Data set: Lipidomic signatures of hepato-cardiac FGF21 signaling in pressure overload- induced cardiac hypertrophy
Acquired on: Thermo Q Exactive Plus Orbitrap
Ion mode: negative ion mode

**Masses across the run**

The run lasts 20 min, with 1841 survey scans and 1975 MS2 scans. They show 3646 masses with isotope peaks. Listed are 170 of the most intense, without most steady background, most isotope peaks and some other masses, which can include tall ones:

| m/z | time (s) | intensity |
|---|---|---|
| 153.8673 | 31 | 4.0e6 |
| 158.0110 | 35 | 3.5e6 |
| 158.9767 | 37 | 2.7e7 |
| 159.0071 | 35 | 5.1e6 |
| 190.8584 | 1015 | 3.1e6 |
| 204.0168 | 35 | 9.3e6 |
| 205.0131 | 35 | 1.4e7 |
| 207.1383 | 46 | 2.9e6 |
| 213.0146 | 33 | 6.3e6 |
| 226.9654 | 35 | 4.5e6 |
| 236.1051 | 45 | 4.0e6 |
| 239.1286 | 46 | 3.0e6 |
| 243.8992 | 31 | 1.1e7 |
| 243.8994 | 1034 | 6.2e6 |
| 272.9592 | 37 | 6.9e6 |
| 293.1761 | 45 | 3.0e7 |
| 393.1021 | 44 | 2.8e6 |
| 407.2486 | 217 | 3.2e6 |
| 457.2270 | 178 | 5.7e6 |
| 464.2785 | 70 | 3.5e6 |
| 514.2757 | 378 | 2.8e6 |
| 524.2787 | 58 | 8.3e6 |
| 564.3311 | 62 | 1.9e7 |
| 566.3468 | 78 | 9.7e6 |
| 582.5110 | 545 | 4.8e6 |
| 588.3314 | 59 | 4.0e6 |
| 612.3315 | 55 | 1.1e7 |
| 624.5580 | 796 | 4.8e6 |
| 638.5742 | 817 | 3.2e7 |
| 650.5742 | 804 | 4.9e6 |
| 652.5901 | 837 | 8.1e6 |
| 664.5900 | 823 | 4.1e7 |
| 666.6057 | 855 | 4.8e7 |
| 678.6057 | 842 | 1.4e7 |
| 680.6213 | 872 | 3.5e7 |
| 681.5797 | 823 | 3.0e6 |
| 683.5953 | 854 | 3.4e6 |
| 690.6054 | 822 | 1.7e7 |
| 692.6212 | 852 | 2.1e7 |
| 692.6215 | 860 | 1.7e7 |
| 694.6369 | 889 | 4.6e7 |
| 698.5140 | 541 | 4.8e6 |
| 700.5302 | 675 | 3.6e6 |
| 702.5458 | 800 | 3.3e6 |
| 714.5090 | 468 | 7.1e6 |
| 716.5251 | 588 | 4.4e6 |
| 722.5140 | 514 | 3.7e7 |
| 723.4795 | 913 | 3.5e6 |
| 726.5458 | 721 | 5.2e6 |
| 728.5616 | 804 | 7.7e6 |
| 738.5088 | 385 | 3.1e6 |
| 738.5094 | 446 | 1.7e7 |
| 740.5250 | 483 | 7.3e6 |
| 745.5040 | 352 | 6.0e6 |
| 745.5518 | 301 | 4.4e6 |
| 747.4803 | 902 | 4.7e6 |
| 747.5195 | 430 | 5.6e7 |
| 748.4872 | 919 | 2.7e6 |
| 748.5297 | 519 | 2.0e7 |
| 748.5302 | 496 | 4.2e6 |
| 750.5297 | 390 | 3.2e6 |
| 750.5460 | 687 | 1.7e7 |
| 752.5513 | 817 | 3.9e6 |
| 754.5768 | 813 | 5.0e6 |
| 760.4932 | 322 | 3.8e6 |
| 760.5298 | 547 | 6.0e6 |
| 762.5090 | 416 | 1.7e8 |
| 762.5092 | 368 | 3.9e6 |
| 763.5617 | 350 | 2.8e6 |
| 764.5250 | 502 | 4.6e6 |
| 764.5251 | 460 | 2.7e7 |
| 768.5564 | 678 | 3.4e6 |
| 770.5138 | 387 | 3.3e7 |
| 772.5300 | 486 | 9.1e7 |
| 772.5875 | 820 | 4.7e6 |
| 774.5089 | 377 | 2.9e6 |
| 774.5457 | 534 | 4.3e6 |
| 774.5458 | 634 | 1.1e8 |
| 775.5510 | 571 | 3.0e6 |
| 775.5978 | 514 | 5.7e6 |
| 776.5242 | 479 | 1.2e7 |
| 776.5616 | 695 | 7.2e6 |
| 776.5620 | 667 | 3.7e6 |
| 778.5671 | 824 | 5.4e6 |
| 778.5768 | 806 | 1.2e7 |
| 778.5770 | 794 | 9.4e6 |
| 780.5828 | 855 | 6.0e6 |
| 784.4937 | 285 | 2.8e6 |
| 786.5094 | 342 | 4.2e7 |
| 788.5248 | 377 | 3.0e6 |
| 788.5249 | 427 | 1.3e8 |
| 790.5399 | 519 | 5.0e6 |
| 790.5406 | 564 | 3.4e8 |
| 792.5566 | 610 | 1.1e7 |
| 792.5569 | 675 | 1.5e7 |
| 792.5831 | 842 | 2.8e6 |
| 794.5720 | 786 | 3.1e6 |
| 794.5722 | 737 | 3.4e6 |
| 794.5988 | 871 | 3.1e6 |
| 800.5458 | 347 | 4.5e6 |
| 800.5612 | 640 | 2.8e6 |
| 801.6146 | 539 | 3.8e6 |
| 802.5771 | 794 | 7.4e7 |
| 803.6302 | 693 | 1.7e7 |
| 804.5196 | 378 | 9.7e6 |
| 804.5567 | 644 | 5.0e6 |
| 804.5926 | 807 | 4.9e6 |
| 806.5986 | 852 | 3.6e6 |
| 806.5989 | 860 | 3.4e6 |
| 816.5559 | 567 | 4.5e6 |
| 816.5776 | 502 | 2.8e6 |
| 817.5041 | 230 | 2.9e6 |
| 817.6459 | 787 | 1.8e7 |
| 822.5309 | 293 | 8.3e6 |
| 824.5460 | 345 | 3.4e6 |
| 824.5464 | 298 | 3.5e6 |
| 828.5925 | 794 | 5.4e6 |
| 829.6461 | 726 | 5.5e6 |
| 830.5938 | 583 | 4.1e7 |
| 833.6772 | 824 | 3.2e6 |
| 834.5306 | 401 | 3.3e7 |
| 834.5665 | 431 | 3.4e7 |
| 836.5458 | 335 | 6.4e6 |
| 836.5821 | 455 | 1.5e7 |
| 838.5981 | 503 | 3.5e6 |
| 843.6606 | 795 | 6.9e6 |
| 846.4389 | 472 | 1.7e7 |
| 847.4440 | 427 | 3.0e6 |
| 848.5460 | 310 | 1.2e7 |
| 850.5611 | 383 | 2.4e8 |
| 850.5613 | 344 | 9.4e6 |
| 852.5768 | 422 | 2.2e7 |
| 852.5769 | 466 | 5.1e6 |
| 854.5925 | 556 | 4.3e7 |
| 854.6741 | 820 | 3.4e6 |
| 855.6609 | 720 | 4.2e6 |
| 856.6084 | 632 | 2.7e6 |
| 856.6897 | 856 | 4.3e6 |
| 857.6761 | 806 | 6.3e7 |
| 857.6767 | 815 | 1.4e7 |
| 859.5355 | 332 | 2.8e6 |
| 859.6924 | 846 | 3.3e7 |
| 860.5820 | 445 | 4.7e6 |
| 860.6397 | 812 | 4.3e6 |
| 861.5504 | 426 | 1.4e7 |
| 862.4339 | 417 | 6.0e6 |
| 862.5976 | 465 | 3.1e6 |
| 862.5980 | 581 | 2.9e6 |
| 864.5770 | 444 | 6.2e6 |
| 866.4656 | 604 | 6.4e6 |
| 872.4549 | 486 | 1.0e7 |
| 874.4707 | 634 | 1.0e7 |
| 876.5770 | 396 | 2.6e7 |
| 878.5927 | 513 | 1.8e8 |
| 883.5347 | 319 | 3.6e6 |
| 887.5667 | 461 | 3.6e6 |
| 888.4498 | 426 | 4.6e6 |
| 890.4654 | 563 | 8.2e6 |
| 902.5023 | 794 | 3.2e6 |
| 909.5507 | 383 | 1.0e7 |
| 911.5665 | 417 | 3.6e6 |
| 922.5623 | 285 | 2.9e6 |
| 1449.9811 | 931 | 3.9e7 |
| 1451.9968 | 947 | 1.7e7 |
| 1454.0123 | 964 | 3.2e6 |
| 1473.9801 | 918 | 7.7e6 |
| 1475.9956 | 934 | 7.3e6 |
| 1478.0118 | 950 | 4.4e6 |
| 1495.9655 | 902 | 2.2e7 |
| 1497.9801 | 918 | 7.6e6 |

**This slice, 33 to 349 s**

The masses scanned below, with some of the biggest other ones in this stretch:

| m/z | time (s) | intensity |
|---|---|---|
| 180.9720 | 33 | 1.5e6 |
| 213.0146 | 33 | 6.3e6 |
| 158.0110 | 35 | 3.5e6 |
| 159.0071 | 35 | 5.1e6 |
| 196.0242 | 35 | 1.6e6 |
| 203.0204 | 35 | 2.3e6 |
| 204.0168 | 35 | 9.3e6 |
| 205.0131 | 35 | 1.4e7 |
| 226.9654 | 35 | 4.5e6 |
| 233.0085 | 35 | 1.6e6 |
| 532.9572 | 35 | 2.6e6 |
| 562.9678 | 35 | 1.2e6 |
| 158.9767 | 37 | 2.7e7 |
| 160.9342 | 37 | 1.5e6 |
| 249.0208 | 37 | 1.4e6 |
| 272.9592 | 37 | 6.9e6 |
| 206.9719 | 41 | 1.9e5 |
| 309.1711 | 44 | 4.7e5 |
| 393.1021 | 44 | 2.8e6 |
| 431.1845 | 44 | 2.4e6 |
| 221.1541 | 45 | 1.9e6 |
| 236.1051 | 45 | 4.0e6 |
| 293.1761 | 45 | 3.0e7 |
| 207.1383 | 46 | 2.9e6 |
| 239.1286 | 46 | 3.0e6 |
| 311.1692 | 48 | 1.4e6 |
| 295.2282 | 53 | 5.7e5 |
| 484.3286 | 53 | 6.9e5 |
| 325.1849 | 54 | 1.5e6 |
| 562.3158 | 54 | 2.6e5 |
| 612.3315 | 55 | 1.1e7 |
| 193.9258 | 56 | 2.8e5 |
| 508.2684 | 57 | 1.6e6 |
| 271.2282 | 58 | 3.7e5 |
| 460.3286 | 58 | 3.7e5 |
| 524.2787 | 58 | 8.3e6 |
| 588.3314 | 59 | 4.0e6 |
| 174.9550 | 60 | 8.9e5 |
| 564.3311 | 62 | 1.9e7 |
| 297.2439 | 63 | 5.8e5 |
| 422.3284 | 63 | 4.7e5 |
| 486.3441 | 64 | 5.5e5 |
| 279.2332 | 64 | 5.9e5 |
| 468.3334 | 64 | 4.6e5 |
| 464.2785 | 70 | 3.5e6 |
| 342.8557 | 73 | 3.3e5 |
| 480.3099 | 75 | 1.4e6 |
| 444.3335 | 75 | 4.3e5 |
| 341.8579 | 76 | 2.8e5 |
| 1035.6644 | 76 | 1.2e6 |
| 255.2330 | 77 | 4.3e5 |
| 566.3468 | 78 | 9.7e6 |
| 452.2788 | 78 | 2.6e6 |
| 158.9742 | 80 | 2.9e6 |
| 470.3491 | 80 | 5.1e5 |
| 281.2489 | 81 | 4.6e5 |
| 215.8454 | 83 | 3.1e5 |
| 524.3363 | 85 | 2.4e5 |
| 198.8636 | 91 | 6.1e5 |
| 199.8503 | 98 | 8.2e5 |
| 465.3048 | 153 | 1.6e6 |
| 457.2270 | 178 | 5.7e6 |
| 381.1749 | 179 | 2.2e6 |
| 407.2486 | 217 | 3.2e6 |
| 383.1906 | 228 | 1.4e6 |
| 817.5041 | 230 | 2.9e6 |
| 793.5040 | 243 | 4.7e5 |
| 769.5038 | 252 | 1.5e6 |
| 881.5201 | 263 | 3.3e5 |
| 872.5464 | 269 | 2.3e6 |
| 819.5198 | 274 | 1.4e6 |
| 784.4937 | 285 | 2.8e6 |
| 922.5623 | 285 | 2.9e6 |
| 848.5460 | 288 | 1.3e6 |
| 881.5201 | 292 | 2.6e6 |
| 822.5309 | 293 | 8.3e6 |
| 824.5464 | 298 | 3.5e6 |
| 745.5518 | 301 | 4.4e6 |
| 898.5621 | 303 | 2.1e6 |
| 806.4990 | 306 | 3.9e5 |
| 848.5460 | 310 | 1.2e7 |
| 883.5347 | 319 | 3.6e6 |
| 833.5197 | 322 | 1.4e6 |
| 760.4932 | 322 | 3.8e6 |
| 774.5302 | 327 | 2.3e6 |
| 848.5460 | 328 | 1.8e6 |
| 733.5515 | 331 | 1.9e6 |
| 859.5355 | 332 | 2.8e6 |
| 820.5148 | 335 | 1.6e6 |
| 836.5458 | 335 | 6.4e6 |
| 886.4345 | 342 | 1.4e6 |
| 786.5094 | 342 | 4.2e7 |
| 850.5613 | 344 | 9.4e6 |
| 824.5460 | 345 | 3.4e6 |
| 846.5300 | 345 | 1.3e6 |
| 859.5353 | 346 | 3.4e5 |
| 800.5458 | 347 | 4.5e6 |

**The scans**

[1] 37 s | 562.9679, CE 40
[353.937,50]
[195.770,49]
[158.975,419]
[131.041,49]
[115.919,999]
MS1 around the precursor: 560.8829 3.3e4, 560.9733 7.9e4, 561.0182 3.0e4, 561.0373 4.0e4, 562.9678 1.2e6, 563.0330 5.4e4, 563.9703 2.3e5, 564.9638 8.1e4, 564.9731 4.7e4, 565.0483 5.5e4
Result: Likely inorganic or metal-containing ion.

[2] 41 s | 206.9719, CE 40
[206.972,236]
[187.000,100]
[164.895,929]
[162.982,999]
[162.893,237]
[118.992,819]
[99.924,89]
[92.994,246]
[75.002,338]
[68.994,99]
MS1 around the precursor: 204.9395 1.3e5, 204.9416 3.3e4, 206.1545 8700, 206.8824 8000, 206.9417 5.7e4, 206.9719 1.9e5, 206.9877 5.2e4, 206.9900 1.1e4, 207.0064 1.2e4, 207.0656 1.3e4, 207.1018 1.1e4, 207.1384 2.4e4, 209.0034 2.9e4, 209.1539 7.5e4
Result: Neutral losses: CO2 to 162.982.

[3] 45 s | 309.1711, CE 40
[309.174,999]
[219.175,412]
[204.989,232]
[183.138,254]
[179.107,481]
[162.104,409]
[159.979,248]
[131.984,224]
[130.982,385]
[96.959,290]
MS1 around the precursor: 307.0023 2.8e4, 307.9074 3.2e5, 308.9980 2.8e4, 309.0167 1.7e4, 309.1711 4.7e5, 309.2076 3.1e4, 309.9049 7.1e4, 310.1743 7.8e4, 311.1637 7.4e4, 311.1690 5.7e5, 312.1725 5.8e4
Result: No annotation.

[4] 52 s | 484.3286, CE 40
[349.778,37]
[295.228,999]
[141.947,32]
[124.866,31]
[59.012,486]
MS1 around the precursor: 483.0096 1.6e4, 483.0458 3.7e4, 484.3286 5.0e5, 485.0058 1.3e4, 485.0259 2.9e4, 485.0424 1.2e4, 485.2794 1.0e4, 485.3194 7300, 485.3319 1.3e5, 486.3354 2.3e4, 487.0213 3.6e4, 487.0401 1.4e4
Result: Best ion formula, uncertain: C26H46NO7-.
Annotated peaks:
  295.228: C18H31O3-

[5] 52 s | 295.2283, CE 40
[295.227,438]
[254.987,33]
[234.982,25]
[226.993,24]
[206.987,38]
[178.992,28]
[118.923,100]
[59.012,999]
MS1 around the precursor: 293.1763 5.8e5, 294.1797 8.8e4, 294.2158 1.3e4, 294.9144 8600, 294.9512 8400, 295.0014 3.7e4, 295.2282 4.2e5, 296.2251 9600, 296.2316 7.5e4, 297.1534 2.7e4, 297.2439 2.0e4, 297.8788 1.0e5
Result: Elutes with scan 4, whose fragments include this mass, so it may be a piece formed before the scan. Going by this scan only: Ion C18H31O3-, likely [M-H]- of C18H32O3; structure open. Some main peaks are unassigned, so the spectrum may be mixed.

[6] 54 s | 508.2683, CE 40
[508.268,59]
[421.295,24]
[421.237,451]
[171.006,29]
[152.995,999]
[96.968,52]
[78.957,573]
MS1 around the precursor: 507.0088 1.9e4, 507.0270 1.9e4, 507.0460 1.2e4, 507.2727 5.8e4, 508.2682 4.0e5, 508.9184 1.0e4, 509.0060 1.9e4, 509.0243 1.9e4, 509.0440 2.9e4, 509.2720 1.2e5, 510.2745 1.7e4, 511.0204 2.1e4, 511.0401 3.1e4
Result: Likely the lipid LPS 17:1 (C23H44NO9P, [M-H]-).

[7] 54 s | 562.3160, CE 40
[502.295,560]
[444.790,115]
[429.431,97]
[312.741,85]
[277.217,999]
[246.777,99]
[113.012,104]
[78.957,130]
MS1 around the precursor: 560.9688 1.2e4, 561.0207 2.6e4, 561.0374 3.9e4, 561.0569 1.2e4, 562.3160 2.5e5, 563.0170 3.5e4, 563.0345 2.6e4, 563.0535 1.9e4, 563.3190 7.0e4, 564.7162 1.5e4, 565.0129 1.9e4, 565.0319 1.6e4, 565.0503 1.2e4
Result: Level 3: LPC 18:3 | C26H48NO7P | [M+HCOO]-.
Annotated peaks:
  502.295: C25H45NO7P-
  277.217: C18H29O2-
  113.012: C4H3NO3-•

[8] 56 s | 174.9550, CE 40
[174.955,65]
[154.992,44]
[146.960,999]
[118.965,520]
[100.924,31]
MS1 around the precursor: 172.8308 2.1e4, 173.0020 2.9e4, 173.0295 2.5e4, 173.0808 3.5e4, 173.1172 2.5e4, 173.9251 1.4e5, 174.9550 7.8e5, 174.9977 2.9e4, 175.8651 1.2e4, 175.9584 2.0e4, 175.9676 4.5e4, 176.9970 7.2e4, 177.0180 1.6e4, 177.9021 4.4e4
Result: Likely inorganic or metal-containing ion. This scan alone may not settle the call.

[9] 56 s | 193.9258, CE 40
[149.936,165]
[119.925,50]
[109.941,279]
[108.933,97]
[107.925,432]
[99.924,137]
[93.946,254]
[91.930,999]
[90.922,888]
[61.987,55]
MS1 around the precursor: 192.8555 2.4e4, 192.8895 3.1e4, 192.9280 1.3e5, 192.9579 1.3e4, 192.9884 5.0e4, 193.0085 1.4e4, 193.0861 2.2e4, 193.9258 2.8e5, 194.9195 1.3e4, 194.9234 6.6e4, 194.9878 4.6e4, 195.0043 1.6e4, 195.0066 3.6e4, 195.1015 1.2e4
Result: Likely inorganic or metal-containing ion.

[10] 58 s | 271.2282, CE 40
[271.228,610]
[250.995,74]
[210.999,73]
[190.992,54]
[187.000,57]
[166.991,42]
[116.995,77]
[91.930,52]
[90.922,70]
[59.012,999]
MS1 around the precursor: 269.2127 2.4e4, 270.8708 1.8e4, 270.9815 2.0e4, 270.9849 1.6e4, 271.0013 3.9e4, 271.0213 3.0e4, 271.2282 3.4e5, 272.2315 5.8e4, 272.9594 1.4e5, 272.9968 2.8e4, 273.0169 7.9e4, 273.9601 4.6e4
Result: The ion is C16H31O3-. May be an in-source fragment. Some main peaks are unassigned, so the spectrum may be mixed.

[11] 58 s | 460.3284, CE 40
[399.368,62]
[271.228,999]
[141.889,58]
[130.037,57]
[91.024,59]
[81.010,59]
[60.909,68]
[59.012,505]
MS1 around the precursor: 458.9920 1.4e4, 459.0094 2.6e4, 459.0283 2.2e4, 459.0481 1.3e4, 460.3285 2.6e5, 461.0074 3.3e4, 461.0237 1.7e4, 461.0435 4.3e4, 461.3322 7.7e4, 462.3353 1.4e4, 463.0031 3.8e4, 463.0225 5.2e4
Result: Tentatively the lipid CAR 15:0;O (C22H43NO5, [M+CH3COO]-).
Annotated peaks:
  271.228: C16H31O3-

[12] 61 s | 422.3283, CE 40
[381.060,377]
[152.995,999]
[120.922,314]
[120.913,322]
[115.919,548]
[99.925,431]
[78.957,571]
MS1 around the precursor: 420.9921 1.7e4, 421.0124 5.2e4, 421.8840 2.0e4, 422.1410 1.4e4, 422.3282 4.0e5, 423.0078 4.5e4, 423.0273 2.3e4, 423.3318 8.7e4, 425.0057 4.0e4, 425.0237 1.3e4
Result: Best ion formula, uncertain: C25H44NO4-. This ion alone may not settle the call. Some main peaks are unassigned, so the spectrum may be mixed.

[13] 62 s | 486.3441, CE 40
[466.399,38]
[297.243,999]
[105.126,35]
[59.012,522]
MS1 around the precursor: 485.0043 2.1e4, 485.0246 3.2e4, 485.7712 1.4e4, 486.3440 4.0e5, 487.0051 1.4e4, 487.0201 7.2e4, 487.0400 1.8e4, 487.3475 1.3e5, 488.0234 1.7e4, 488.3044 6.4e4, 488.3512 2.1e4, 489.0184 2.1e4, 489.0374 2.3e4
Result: Best ion formula, uncertain: C26H48NO7-.
Annotated peaks:
  297.243: C18H33O3-

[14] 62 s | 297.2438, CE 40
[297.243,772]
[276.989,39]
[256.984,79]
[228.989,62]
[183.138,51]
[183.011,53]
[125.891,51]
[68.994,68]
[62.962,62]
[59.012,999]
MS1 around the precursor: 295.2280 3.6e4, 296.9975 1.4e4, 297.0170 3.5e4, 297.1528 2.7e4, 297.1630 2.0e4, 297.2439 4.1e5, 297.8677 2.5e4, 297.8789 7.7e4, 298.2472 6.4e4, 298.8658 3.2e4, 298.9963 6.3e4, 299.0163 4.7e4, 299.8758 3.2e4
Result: Elutes with scan 13, which has this ion among its fragments, so it may be a piece formed before the scan. Without that clue: Best ion formula, uncertain: C18H33O3-. May be an in-source fragment. Some main peaks are unassigned, so the spectrum may be mixed.

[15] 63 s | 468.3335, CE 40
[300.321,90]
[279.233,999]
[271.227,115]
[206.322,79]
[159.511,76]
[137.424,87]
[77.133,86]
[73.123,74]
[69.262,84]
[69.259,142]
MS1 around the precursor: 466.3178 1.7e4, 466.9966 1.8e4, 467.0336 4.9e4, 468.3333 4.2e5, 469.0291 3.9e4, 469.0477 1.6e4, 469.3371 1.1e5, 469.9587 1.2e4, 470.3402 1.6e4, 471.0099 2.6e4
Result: Best ion formula, uncertain: C26H46NO6-. Class: Fatty Acyls.
Annotated peaks:
  279.233: C18H31O2-
  271.227: C16H31O3-

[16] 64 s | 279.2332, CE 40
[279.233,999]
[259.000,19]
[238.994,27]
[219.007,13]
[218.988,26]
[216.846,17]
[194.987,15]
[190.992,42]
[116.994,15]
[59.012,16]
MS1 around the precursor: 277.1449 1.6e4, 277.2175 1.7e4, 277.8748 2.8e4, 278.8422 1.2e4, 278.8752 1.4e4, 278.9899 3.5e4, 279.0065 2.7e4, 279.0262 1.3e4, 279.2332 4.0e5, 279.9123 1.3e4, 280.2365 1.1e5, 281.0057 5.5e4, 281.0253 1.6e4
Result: Elutes with scan 15, which has this ion among its fragments, so it may be a piece broken off in the ion source. From this scan alone: The ion is C18H31O2-. This scan alone may not settle the call.

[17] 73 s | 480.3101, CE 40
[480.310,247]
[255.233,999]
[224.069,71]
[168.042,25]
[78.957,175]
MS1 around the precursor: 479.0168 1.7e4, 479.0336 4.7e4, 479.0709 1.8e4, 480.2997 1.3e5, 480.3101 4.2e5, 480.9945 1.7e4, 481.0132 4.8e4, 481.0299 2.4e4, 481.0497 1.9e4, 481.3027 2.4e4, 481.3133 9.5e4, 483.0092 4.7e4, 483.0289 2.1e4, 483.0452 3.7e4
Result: Ion C23H47NO7P-, likely [M-H]- of C23H48NO7P; structure open.
Annotated peaks:
  480.310: precursor
  255.233: C16H31O2-
  224.069: C7H15NO5P-

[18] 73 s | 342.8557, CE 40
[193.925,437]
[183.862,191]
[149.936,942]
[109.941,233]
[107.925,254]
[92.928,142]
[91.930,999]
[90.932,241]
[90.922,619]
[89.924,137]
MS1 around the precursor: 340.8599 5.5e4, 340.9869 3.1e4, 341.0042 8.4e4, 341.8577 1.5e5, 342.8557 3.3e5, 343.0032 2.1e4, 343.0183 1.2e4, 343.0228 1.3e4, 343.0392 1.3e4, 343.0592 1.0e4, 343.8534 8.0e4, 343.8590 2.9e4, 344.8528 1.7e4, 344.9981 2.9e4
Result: Likely inorganic or metal-containing ion.

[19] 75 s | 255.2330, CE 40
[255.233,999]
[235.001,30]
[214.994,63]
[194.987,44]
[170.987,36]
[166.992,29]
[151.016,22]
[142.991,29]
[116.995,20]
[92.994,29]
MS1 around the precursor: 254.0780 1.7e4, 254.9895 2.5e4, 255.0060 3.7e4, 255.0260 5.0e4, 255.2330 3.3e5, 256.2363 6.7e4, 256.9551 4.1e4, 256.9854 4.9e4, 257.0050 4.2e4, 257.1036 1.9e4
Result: Appears at about the same time as scan 17, which has this ion among its fragments, so it may be a piece formed before the scan. Without that clue: The ion is C16H31O2-. May be an in-source fragment.

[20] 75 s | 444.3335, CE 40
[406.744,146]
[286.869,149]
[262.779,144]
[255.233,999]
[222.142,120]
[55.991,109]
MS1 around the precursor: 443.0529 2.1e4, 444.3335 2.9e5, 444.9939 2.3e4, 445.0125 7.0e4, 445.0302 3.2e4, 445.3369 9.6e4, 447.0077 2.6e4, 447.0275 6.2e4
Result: Best ion formula, uncertain: C24H46NO6-.
Annotated peaks:
  255.233: C16H31O2-
  222.142: C17H18-•

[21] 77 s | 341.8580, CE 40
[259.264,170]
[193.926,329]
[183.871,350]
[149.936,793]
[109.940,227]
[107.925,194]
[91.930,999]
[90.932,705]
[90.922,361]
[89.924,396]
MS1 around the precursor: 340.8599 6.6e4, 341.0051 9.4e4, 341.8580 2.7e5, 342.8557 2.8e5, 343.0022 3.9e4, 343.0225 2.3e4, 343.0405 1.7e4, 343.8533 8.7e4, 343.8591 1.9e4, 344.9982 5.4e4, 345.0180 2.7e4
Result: Likely inorganic or metal-containing ion.

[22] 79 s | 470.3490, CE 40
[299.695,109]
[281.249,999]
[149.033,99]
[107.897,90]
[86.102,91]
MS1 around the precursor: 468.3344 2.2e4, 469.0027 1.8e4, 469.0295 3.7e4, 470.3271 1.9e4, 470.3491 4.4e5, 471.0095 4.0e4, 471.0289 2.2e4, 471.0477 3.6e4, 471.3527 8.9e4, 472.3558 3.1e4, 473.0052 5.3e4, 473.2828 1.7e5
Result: Best ion formula, uncertain: C26H48NO6-.
Annotated peaks:
  281.249: C18H33O2-

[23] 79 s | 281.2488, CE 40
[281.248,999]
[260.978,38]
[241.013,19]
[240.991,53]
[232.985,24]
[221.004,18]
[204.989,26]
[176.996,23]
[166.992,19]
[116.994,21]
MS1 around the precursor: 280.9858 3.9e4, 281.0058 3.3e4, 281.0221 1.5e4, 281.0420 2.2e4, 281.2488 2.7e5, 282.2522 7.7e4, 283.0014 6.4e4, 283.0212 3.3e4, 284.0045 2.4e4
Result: Elutes with scan 22, whose fragments include this mass, so it may be a piece broken off in the ion source. From this scan alone: Best ion formula, uncertain: C18H33O2-. This scan alone may not settle the call.

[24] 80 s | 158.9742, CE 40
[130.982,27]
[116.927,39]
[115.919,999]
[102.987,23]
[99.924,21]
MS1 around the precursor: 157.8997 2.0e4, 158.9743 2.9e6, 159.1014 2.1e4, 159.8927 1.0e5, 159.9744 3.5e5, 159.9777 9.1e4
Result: Likely inorganic or metal-containing ion.

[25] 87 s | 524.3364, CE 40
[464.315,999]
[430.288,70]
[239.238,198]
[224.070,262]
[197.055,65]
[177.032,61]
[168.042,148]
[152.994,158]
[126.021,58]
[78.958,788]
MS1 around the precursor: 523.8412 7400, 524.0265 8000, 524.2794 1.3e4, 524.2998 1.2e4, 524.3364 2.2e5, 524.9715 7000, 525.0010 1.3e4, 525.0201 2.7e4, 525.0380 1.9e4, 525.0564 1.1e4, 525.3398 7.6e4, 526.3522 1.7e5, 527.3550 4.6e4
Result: Ion C25H51NO8P-, likely [M+HCOO]- of C24H50NO6P; structure open. Class: Glycerophospholipids.
Annotated peaks:
  464.315: C23H47NO6P-
  239.238: C16H31O-
  224.070: C7H15NO5P-
  177.032: C6H10O4P-
  168.042: C8H8O4-•

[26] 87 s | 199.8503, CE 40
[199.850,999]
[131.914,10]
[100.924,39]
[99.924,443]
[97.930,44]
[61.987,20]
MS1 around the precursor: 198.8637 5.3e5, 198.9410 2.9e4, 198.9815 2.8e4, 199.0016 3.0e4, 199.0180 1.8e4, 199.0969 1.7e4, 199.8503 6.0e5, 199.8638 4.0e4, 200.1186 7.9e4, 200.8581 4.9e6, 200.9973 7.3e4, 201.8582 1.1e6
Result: Likely inorganic or metal-containing ion.

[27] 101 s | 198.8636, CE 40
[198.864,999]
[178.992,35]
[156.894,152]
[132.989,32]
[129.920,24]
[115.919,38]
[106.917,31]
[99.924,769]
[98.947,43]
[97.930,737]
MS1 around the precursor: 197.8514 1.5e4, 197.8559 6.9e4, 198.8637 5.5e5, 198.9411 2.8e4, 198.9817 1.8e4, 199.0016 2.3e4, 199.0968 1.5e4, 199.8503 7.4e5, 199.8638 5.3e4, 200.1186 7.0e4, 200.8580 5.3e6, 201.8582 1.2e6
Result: Likely inorganic or metal-containing ion.

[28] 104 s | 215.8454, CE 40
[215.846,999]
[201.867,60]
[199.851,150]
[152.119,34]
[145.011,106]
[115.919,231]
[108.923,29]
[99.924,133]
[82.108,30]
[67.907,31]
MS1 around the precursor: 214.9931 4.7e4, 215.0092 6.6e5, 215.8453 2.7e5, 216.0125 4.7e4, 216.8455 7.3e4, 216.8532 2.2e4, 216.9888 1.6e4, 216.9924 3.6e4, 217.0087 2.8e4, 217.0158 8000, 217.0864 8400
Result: Likely inorganic or metal-containing ion.

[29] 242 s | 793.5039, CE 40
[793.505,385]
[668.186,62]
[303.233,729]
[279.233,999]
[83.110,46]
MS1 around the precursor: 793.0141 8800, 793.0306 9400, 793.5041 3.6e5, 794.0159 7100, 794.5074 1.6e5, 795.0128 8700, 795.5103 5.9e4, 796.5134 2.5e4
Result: Best ion formula, uncertain: C44H74O10P-.
Annotated peaks:
  793.505: precursor
  303.233: C20H31O2-
  279.233: C18H31O2-

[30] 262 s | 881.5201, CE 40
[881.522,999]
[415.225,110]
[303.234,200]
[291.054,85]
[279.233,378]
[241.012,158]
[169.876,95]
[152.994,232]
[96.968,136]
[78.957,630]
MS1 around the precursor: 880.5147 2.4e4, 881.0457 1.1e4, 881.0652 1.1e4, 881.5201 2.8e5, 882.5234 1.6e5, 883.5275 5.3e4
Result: PI 18:2_20:4, C47H79O13P, [M-H]-; phosphatidylinositol by its class-specific fragments. Double-bond positions are not determined.
Annotated peaks:
  881.522: precursor
  415.225: C21H36O6P-
  279.233: C18H31O2-
  241.012: C6H10O8P-

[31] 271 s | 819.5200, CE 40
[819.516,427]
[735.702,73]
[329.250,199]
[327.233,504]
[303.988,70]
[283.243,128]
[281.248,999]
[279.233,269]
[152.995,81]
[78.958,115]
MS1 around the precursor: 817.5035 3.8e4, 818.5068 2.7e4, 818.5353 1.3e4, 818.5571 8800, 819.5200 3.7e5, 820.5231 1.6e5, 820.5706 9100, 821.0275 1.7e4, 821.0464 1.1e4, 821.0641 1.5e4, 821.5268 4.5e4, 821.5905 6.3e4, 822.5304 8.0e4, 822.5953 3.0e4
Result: phosphatidylglycerol (or its isomer BMP); PG 40:7; C46H77O10P; [M-H]-.
Annotated peaks:
  819.516: precursor
  327.233: C22H31O2-
  283.243: C21H31-
  281.248: C18H33O2-
  279.233: C18H31O2-
  152.995: C3H6O5P-

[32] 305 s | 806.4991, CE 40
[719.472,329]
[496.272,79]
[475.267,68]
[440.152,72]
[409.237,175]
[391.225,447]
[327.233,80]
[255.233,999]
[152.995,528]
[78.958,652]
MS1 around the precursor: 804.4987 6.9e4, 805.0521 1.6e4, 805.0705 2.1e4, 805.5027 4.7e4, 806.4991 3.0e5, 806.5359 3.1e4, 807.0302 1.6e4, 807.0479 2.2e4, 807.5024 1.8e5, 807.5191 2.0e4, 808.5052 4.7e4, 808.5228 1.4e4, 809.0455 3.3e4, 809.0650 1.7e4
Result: The ion is C44H73NO10P-. Class: Glycerophospholipids.
Annotated peaks:
  475.267: C20H44O10P-
  409.237: C26H33O4-
  391.225: C19H36O6P-
  327.233: C22H31O2-
  255.233: C16H31O2-

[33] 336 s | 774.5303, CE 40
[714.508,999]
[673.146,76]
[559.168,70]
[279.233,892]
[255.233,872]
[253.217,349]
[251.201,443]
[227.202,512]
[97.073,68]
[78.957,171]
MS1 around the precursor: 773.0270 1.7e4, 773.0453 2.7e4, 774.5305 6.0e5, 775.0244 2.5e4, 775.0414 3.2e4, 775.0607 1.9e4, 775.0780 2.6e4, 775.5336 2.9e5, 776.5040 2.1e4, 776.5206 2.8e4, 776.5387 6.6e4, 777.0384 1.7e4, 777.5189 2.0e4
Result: Level 3: PC 32:2 | C40H76NO8P | [M+HCOO]-.
Annotated peaks:
  714.508: C39H73NO8P-
  279.233: C18H31O2-
  255.233: C16H31O2-
  253.217: C16H29O2-
  251.201: C16H27O2-
  227.202: C14H27O2-

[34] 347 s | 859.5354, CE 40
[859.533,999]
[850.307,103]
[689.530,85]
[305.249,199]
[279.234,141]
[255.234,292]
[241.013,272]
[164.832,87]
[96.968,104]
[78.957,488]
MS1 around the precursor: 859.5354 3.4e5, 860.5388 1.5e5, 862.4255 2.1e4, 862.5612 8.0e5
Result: The fragments point to phosphatidylinositol: PI 16:0_20:3, C45H81O13P, [M-H]-.
Annotated peaks:
  859.533: precursor
  305.249: C20H33O2-
  279.234: C18H31O2-

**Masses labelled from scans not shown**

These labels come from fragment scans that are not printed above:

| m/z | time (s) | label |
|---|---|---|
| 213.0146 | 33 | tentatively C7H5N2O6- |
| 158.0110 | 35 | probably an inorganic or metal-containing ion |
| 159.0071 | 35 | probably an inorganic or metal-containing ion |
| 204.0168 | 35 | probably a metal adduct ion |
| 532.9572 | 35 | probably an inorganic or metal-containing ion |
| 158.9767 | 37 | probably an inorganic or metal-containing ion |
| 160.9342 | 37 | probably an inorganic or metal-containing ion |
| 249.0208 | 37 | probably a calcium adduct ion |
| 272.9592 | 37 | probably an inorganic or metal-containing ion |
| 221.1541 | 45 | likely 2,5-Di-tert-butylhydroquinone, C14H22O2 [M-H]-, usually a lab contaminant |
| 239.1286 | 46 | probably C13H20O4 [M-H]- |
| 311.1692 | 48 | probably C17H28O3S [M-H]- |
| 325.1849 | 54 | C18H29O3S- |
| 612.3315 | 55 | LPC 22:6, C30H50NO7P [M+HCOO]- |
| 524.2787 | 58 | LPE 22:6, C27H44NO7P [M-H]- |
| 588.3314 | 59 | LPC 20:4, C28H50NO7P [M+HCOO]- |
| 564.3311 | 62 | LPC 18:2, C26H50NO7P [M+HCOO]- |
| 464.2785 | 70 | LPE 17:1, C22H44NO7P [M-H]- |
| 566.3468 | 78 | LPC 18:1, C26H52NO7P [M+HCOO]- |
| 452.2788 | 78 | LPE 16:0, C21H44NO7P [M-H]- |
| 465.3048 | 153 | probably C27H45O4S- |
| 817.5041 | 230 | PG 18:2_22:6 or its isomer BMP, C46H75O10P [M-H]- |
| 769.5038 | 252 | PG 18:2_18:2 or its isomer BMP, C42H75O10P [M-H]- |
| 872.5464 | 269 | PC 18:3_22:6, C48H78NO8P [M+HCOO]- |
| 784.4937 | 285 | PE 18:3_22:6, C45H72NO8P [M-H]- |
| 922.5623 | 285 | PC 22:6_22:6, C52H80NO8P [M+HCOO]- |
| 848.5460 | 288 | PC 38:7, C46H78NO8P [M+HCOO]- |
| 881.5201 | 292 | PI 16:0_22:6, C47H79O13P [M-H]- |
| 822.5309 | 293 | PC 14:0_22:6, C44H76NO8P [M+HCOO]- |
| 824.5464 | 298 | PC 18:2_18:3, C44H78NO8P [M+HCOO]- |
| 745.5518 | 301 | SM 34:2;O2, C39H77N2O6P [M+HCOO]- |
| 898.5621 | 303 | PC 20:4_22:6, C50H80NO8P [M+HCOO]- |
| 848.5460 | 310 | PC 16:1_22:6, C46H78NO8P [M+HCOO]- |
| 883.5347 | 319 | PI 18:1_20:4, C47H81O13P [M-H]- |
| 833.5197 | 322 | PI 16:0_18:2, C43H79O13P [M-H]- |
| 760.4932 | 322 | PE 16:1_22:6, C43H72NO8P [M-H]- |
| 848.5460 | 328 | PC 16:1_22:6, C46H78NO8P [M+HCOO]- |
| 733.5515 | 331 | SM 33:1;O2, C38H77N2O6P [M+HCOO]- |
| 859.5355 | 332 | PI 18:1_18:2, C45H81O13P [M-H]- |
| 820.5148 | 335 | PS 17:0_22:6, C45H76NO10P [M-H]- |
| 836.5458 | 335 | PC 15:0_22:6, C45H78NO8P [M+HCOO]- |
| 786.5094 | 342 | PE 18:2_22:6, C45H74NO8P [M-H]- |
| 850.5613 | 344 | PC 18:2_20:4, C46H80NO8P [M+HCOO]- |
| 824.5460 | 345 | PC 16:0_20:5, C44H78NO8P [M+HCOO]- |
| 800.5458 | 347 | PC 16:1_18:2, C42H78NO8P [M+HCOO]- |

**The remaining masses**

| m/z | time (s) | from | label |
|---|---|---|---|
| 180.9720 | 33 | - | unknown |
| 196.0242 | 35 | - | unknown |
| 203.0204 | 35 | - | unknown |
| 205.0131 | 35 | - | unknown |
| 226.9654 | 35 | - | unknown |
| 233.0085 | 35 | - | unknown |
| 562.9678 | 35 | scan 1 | probably an inorganic or metal-containing ion |
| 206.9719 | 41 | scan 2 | unknown |
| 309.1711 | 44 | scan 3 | unknown |
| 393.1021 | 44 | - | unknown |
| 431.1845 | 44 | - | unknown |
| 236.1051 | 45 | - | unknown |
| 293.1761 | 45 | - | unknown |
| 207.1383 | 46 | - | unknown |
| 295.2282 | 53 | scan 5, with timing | C18H31O3-, probably an in-source fragment of the molecule that gives 484.3286 (tentatively C26H46NO7-) |
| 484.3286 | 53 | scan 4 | tentatively C26H46NO7- |
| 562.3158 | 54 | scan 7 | LPC 18:3, C26H48NO7P [M+HCOO]- |
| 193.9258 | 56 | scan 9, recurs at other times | probably an inorganic or metal-containing ion (perhaps background, or a peak's tail) |
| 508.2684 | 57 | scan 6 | likely LPS 17:1, C23H44NO9P [M-H]- |
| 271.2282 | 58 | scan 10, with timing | C16H31O3-, probably an in-source fragment of the molecule that gives 460.3286 (tentatively CAR 15:0;O) |
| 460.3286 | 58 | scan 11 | tentatively CAR 15:0;O, C22H43NO5 [M+CH3COO]- |
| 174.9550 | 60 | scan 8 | probably an inorganic or metal-containing ion |
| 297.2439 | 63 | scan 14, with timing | C18H33O3-, probably an in-source fragment of the molecule that gives 486.3441 (tentatively C26H48NO7-) |
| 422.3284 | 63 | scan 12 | tentatively C25H44NO4- (the spectrum may be mixed) |
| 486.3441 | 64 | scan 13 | tentatively C26H48NO7- |
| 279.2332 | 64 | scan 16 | probably C18H31O2- |
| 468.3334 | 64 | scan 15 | tentatively C26H46NO6- |
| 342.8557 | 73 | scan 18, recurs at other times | probably an inorganic or metal-containing ion (perhaps background, or a peak's tail) |
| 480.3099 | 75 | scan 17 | probably C23H48NO7P [M-H]- |
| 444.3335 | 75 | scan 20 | tentatively C24H46NO6- |
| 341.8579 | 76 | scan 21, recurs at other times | probably an inorganic or metal-containing ion (perhaps background, or a peak's tail) |
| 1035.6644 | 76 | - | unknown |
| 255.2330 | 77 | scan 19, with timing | C16H31O2-, probably an in-source fragment of the molecule that gives 480.3099 (C23H48NO7P) |
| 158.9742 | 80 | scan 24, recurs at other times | probably an inorganic or metal-containing ion (perhaps background, or a peak's tail) |
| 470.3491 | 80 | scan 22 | tentatively C26H48NO6- |
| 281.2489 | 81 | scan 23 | tentatively C18H33O2- |
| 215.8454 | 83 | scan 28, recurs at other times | probably an inorganic or metal-containing ion (perhaps background, or a peak's tail) |
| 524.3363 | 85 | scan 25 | probably C24H50NO6P [M+HCOO]- |
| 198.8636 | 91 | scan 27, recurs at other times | probably an inorganic or metal-containing ion (perhaps background, or a peak's tail) |
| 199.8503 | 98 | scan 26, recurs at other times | probably an inorganic or metal-containing ion (perhaps background, or a peak's tail) |
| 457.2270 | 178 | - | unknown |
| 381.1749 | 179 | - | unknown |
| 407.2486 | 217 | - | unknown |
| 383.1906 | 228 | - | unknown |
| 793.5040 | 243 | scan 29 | tentatively C44H74O10P- |
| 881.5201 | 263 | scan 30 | PI 18:2_20:4, C47H79O13P [M-H]- |
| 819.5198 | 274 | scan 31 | PG 40:7 or its isomer BMP, C46H77O10P [M-H]- |
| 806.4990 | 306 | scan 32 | C44H73NO10P- |
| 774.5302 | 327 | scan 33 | PC 32:2, C40H76NO8P [M+HCOO]- |
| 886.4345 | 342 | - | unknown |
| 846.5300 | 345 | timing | probably [M-H+HCOONa]- of the molecule that gives 824.5460 (PC 16:0_20:5) |
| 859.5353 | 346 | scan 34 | PI 16:0_20:3, C45H81O13P [M-H]- |

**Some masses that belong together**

- At 58 s, 2 masses probably come from one molecule, tentatively CAR 15:0;O (C22H43NO5): 460.3286 [M+CH3COO]- and 271.2282 fragment.
- At 75 s, 2 masses probably come from one molecule, C23H48NO7P: 480.3099 [M-H]- and 255.2330 fragment.
- At 345 s, 2 masses probably come from one molecule, PC 16:0_20:5 (C44H78NO8P): 824.5460 [M+HCOO]- and 846.5300 [M-H+HCOONa]-.